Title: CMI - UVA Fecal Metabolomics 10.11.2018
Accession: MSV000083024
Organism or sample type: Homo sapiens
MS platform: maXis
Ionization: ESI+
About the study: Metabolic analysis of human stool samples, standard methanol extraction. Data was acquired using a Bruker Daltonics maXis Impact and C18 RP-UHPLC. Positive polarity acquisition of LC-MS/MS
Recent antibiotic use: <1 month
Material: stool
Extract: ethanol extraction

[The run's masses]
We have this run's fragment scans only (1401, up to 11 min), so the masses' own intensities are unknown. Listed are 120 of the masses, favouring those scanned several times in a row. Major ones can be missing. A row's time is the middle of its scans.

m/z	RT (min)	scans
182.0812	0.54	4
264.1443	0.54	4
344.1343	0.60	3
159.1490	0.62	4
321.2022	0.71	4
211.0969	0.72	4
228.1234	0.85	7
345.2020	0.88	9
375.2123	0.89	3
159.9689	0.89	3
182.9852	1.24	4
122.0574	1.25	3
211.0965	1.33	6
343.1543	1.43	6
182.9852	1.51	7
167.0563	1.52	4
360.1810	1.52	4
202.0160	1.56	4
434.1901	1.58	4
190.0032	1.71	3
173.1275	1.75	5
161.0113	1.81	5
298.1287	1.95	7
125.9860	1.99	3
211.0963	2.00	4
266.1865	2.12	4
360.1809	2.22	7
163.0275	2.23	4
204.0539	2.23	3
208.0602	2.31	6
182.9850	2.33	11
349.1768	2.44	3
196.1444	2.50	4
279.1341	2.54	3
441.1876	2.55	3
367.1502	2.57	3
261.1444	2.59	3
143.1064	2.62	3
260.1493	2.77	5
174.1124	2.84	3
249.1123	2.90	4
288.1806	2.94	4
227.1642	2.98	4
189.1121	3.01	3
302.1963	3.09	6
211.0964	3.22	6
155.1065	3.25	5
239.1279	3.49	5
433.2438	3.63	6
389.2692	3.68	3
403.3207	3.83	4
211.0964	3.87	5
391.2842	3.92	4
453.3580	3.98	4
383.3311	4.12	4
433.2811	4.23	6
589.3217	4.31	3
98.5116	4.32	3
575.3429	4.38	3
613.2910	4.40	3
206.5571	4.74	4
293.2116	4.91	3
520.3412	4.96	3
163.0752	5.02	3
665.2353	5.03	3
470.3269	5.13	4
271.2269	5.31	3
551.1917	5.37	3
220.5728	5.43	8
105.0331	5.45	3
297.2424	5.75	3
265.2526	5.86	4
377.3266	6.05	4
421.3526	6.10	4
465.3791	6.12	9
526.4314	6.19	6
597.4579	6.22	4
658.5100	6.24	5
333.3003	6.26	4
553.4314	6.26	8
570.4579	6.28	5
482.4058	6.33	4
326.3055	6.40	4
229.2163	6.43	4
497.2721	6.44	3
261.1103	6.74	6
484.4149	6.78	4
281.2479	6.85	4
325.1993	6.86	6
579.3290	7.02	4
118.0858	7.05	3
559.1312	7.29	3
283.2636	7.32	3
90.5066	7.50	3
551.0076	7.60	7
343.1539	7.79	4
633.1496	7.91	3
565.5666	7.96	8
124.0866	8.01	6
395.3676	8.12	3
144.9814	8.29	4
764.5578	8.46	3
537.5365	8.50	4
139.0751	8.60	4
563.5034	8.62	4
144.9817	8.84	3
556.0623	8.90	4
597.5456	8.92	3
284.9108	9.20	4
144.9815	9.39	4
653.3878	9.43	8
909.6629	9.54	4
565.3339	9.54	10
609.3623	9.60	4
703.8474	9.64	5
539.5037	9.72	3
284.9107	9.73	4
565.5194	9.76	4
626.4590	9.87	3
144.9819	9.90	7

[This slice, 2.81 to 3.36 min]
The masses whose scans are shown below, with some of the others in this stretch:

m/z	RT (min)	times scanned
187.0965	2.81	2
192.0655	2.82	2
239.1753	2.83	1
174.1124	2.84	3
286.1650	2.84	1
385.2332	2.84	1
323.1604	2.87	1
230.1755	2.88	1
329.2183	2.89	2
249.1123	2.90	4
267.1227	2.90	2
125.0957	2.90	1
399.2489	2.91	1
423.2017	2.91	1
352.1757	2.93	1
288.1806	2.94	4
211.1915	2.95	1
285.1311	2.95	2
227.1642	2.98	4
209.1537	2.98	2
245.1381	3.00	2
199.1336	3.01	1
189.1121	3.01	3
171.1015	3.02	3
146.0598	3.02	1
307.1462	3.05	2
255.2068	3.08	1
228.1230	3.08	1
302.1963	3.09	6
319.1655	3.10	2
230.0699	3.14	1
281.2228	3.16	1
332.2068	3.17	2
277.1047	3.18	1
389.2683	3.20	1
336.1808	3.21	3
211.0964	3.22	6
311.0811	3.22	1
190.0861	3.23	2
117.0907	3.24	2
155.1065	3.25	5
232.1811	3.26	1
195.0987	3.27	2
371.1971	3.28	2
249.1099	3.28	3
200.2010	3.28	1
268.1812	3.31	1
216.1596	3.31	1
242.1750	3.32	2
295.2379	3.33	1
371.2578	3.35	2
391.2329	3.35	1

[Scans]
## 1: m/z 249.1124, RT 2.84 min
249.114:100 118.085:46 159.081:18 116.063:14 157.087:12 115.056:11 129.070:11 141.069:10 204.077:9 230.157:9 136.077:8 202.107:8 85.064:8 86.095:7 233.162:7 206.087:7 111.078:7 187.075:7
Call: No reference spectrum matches. No formula scored well. Small ions: 129.070 C10H9+.

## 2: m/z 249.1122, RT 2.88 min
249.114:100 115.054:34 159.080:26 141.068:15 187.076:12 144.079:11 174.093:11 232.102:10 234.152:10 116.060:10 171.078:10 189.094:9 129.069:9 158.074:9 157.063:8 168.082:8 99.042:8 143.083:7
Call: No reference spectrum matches. No formula scored well. Small ions: 159.080 C11H11O+, 129.069 C10H9+, 115.054 C9H7+.

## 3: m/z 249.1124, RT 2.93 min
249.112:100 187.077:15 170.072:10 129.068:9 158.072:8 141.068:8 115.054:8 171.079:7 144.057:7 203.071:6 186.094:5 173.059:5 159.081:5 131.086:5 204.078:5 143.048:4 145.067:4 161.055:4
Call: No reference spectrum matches. No formula scored well. Mass differences fit C2H6O to 203.071.

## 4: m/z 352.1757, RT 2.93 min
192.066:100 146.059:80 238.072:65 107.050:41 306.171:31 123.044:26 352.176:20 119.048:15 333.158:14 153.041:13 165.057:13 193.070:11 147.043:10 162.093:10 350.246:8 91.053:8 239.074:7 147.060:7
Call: Likely formula C18H25NO6 ([M+H]+, ion C18H26NO6+).
Peaks:
- m/z 91.053 C7H7+
- m/z 107.050 C7H7O+
- m/z 119.048 C8H7O+
- m/z 123.044 C7H7O2+
- m/z 146.059 C9H8NO+
- m/z 165.057 C12H7N+•
- m/z 192.066 C10H10NO3+
- m/z 352.176 C18H26NO6+ precursor

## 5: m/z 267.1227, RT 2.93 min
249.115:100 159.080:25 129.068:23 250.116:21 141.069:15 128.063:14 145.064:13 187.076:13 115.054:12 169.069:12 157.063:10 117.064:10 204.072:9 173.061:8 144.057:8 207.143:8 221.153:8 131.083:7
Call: Composition C14H19O5+; not identified further.

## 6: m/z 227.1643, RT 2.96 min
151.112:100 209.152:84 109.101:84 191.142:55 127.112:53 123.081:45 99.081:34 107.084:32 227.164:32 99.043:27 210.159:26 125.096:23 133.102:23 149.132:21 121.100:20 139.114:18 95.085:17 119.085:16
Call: Likely formula C13H22O3 ([M+H]+, ion C13H23O3+).
Possible structures for C13H22O3 [M+H]+ (probability):
- 6,6-dimethyl-2,5,10-undecanetrione, CC(=O)CCCC(C)(C)C(=O)CCC(C)=O 19%
- something else 81%
Peaks:
- m/z 95.085 C7H11+
- m/z 109.101 C8H13+
- m/z 119.085 C9H11+
- m/z 123.081 C8H11O+
- m/z 125.096 C8H13O+
- m/z 127.112 C8H15O+
- m/z 133.102 C10H13+
- m/z 149.132 C11H17+ (C2H6O3 lost)
- m/z 151.112 C10H15O+ (C3H8O2 lost)
- m/z 191.142 C13H19O+ (2 H2O lost)
- m/z 209.152 C13H21O2+ (H2O lost)
- m/z 227.164 C13H23O3+ precursor

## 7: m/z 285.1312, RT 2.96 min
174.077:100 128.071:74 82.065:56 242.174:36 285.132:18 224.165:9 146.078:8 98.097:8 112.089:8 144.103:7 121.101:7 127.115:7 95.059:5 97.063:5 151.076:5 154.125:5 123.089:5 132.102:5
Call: Ion formula probably C12H22NaO6+. Another ion of the same compound would help confirm this. Much of the strong signal is not assigned to this ion.

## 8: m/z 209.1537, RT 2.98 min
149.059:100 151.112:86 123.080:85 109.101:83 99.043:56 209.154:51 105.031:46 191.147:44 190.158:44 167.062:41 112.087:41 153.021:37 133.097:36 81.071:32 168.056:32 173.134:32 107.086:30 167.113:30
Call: Comes out with scan 6, and together they fit one molecule, C13H22O3, as [M+H]+ there and [M+H-H2O]+ here. That would make the ion C13H21O2+.

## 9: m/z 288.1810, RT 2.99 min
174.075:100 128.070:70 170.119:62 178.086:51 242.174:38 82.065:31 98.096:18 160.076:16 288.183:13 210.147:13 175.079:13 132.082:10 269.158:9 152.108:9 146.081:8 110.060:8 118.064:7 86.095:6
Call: Composition C14H26NO5+; not identified further. This scan alone may not settle the call.
Peaks:
- m/z 82.065 C5H8N+
- m/z 98.096 C6H12N+
- m/z 110.060 C6H8NO+
- m/z 118.064 C8H8N+
- m/z 128.070 C6H10NO2+
- m/z 146.081 C6H12NO3+
- m/z 174.075 C7H12NO4+
- m/z 288.183 C14H26NO5+ precursor

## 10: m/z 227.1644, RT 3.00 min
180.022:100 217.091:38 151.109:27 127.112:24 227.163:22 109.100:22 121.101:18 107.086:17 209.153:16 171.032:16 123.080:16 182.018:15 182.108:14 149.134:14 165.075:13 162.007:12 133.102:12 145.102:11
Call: Ion formula probably C13H23O3+. Much of the strong signal is not assigned to this ion.

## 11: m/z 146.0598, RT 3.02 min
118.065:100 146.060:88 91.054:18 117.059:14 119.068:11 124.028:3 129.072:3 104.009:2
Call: Composition C9H8NO+; not identified further.
Peaks:
- m/z 91.054 C7H7+ (C2HNO lost)
- m/z 118.065 C8H8N+ (CO lost)
- m/z 146.060 C9H8NO+ precursor

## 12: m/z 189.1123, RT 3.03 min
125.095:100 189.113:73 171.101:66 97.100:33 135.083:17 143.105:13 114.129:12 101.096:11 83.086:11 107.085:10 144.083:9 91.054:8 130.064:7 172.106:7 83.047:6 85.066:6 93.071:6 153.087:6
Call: [M+H]+ of C9H16O4; best candidate, uncertain: Azelaic acid, O=C(O)CCCCCCCC(=O)O.

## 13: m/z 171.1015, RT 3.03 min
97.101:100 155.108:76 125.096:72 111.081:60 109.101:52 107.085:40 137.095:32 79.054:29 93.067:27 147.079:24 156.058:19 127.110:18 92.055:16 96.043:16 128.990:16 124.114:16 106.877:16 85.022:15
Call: Elutes with scan 12, and together they fit one molecule, C9H16O4, as [M+H]+ there and [M+H-H2O]+ here. So this ion is probably C9H15O3+.

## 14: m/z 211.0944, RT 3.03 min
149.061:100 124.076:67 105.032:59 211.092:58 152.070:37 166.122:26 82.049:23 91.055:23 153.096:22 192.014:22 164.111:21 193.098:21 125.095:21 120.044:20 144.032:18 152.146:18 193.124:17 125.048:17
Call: Ion formula probably C9H16NaO4+. This scan alone may not settle the call. Much of the strong signal is not assigned to this ion.

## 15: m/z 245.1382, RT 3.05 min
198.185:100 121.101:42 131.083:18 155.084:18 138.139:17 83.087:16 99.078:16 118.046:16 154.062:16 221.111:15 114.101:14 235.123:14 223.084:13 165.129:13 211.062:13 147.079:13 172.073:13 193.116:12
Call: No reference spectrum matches. No formula scored well. Small ions: 121.101 C9H13+.

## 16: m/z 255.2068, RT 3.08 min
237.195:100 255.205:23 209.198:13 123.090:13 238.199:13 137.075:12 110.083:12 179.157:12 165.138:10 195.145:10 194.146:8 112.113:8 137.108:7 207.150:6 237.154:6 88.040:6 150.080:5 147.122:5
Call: Composition C14H27N2O2+; not identified further.
Peaks:
- m/z 88.040 C3H6NO2+
- m/z 112.113 C7H14N+
- m/z 165.138 C10H17N2+ (C4H10O2 lost)
- m/z 207.150 C12H19N2O+
- m/z 237.195 C14H25N2O+ (H2O lost)
- m/z 255.205 C14H27N2O2+ precursor

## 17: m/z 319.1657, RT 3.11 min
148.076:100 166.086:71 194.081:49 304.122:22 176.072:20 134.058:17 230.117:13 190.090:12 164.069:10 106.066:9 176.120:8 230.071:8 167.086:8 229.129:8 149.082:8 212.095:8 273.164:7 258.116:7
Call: Likely formula C17H22N2O4 ([M+H]+, ion C17H23N2O4+).
Peaks:
- m/z 106.066 C7H8N+
- m/z 148.076 C9H10NO+
- m/z 166.086 C9H12NO2+
- m/z 194.081 C10H12NO3+
- m/z 230.117 C14H16NO2+ (C3H7NO2 lost)

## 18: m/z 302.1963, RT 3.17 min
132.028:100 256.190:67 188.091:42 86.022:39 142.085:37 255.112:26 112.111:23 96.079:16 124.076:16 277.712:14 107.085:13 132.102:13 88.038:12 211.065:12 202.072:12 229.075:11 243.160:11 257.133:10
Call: Likely formula C15H27NO5 ([M+H]+, ion C15H28NO5+).

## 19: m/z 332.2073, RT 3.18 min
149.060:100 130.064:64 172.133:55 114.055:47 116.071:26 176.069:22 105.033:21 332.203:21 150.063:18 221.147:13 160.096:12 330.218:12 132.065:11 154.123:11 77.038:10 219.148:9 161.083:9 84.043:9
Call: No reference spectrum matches. No formula scored well. Small ions: 172.133 C9H18NO2+, 132.065 C5H10NO3+, 114.055 C5H8NO2+, 105.033 C7H5O+. Commonly read as 105.033 (benzoyl), though other structures fit.

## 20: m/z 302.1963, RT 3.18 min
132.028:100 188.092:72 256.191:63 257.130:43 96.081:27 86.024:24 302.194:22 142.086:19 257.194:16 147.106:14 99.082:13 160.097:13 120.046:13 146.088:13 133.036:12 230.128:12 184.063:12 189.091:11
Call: Likely formula C15H27NO5 ([M+H]+, ion C15H28NO5+).

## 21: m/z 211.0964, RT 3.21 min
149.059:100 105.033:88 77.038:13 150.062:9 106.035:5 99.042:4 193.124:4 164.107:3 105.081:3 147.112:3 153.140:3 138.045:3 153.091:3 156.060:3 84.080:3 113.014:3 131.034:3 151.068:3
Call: [M+H]+ of C11H14O4, probably 2-(2-Hydroxyethoxy)ethyl benzoate, O=C(OCCOCCO)c1ccccc1. This scan alone may not settle the call.
Possible structures for C11H14O4 [M+H]+ (probability):
- 2-(2-Hydroxyethoxy)ethyl benzoate, O=C(OCCOCCO)c1ccccc1 77%
- something else 23%
Peaks:
- m/z 77.038 C6H5+ phenyl
- m/z 105.033 C7H5O+ benzoyl
- m/z 149.059 C9H9O2+ (*CCOC(=O)c1ccccc1)

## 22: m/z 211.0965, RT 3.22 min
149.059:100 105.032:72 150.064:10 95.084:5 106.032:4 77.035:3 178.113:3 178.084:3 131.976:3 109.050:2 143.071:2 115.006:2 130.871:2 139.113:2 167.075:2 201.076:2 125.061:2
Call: [M+H]+ of C11H14O4, probably 2-(2-Hydroxyethoxy)ethyl benzoate, O=C(OCCOCCO)c1ccccc1. This scan alone may not settle the call.
Possible structures for C11H14O4 [M+H]+ (probability):
- 2-(2-Hydroxyethoxy)ethyl benzoate, O=C(OCCOCCO)c1ccccc1 77%
- something else 23%
Peaks:
- m/z 105.032 C7H5O+ benzoyl
- m/z 149.059 C9H9O2+ (*CCOC(=O)c1ccccc1)

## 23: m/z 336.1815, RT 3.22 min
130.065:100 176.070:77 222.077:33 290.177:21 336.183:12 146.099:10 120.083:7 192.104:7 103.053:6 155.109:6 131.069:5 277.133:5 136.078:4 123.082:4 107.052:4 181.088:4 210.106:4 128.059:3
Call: Ion formula probably C18H26NO5+. This scan alone may not settle the call.
Peaks:
- m/z 103.053 C8H7+
- m/z 130.065 C9H8N+
- m/z 176.070 C10H10NO2+
- m/z 336.183 C18H26NO5+ precursor

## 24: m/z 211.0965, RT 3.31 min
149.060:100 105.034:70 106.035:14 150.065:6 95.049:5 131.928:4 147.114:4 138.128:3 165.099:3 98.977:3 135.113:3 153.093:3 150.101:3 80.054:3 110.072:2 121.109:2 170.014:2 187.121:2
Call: [M+H]+ of C11H14O4; best candidate, uncertain: 2-(2-Hydroxyethoxy)ethyl benzoate, O=C(OCCOCCO)c1ccccc1. This scan alone may not settle the call.
Possible structures for C11H14O4 [M+H]+ (probability):
- 2-(2-Hydroxyethoxy)ethyl benzoate, O=C(OCCOCCO)c1ccccc1 66%
- something else 34%
Peaks:
- m/z 95.049 C6H7O+
- m/z 105.034 C7H5O+
- m/z 149.060 C9H9O2+ (C2H6O2 lost)

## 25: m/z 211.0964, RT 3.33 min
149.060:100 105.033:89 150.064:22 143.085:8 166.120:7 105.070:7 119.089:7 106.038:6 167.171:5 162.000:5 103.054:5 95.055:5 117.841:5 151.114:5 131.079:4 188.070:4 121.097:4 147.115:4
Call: [M+H]+ of C11H14O4; best candidate, uncertain: 2-(2-Hydroxyethoxy)ethyl benzoate, O=C(OCCOCCO)c1ccccc1. Class: Benzene and substituted derivatives. This scan alone may not settle the call.
Possible structures for C11H14O4 [M+H]+ (probability):
- 2-(2-Hydroxyethoxy)ethyl benzoate, O=C(OCCOCCO)c1ccccc1 66%
- something else 34%
Peaks:
- m/z 103.054 C8H7+
- m/z 105.033 C7H5O+
- m/z 105.070 C8H9+
- m/z 149.060 C9H9O2+ (C2H6O2 lost)

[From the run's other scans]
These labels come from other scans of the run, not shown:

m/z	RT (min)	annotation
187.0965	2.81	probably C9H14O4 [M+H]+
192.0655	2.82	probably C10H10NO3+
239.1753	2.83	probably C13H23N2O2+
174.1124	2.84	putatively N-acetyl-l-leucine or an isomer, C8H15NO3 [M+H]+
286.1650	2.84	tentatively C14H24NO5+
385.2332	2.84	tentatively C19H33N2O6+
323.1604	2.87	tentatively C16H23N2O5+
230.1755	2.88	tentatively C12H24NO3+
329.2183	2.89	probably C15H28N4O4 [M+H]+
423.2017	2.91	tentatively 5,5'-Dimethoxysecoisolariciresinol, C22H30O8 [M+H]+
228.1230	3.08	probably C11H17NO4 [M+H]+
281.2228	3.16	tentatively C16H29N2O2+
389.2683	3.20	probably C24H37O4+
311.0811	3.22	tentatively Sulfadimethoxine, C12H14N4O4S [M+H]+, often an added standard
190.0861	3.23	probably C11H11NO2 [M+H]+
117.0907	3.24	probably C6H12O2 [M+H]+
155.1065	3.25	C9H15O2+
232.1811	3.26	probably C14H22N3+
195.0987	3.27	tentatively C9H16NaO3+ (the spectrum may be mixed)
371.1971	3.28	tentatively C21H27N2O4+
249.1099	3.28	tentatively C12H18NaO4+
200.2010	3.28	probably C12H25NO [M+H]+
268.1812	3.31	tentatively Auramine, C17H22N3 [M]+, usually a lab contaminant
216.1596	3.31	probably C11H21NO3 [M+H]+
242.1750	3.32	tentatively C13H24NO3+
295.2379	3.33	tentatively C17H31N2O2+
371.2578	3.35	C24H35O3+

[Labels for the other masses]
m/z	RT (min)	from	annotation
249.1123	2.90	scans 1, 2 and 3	unassigned
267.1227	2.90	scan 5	probably C14H19O5+
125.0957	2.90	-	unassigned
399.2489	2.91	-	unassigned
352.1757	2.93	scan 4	probably C18H25NO6 [M+H]+
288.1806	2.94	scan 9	probably C14H26NO5+
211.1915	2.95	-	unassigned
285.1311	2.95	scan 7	tentatively C12H22NaO6+ (the spectrum may be mixed)
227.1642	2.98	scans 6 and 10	probably C13H22O3 [M+H]+
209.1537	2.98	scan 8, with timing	probably [M+H-H2O]+ of the molecule that gives 227.1642 (C13H22O3)
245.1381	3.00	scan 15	unassigned
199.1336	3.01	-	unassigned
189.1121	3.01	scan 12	tentatively Azelaic acid, C9H16O4 [M+H]+
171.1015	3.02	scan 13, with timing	probably [M+H-H2O]+ of the molecule that gives 189.1121 (tentatively Azelaic acid)
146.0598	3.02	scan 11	C9H8NO+
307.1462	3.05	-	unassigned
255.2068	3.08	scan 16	C14H27N2O2+
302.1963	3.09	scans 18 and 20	probably C15H27NO5 [M+H]+
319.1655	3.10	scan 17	probably C17H22N2O4 [M+H]+
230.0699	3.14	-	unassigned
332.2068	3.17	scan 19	unassigned
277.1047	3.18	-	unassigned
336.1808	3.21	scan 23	tentatively C18H26NO5+
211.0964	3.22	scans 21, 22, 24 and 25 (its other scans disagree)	likely 2-(2-Hydroxyethoxy)ethyl benzoate, C11H14O4 [M+H]+, usually a lab contaminant
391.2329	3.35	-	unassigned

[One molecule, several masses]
- At 2.98 min, 2 masses probably come from one molecule, C13H22O3: 227.1642 [M+H]+ and 209.1537 [M+H-H2O]+.
- At 3.01 min, 2 masses probably come from one molecule, tentatively Azelaic acid (C9H16O4): 189.1121 [M+H]+ and 171.1015 [M+H-H2O]+.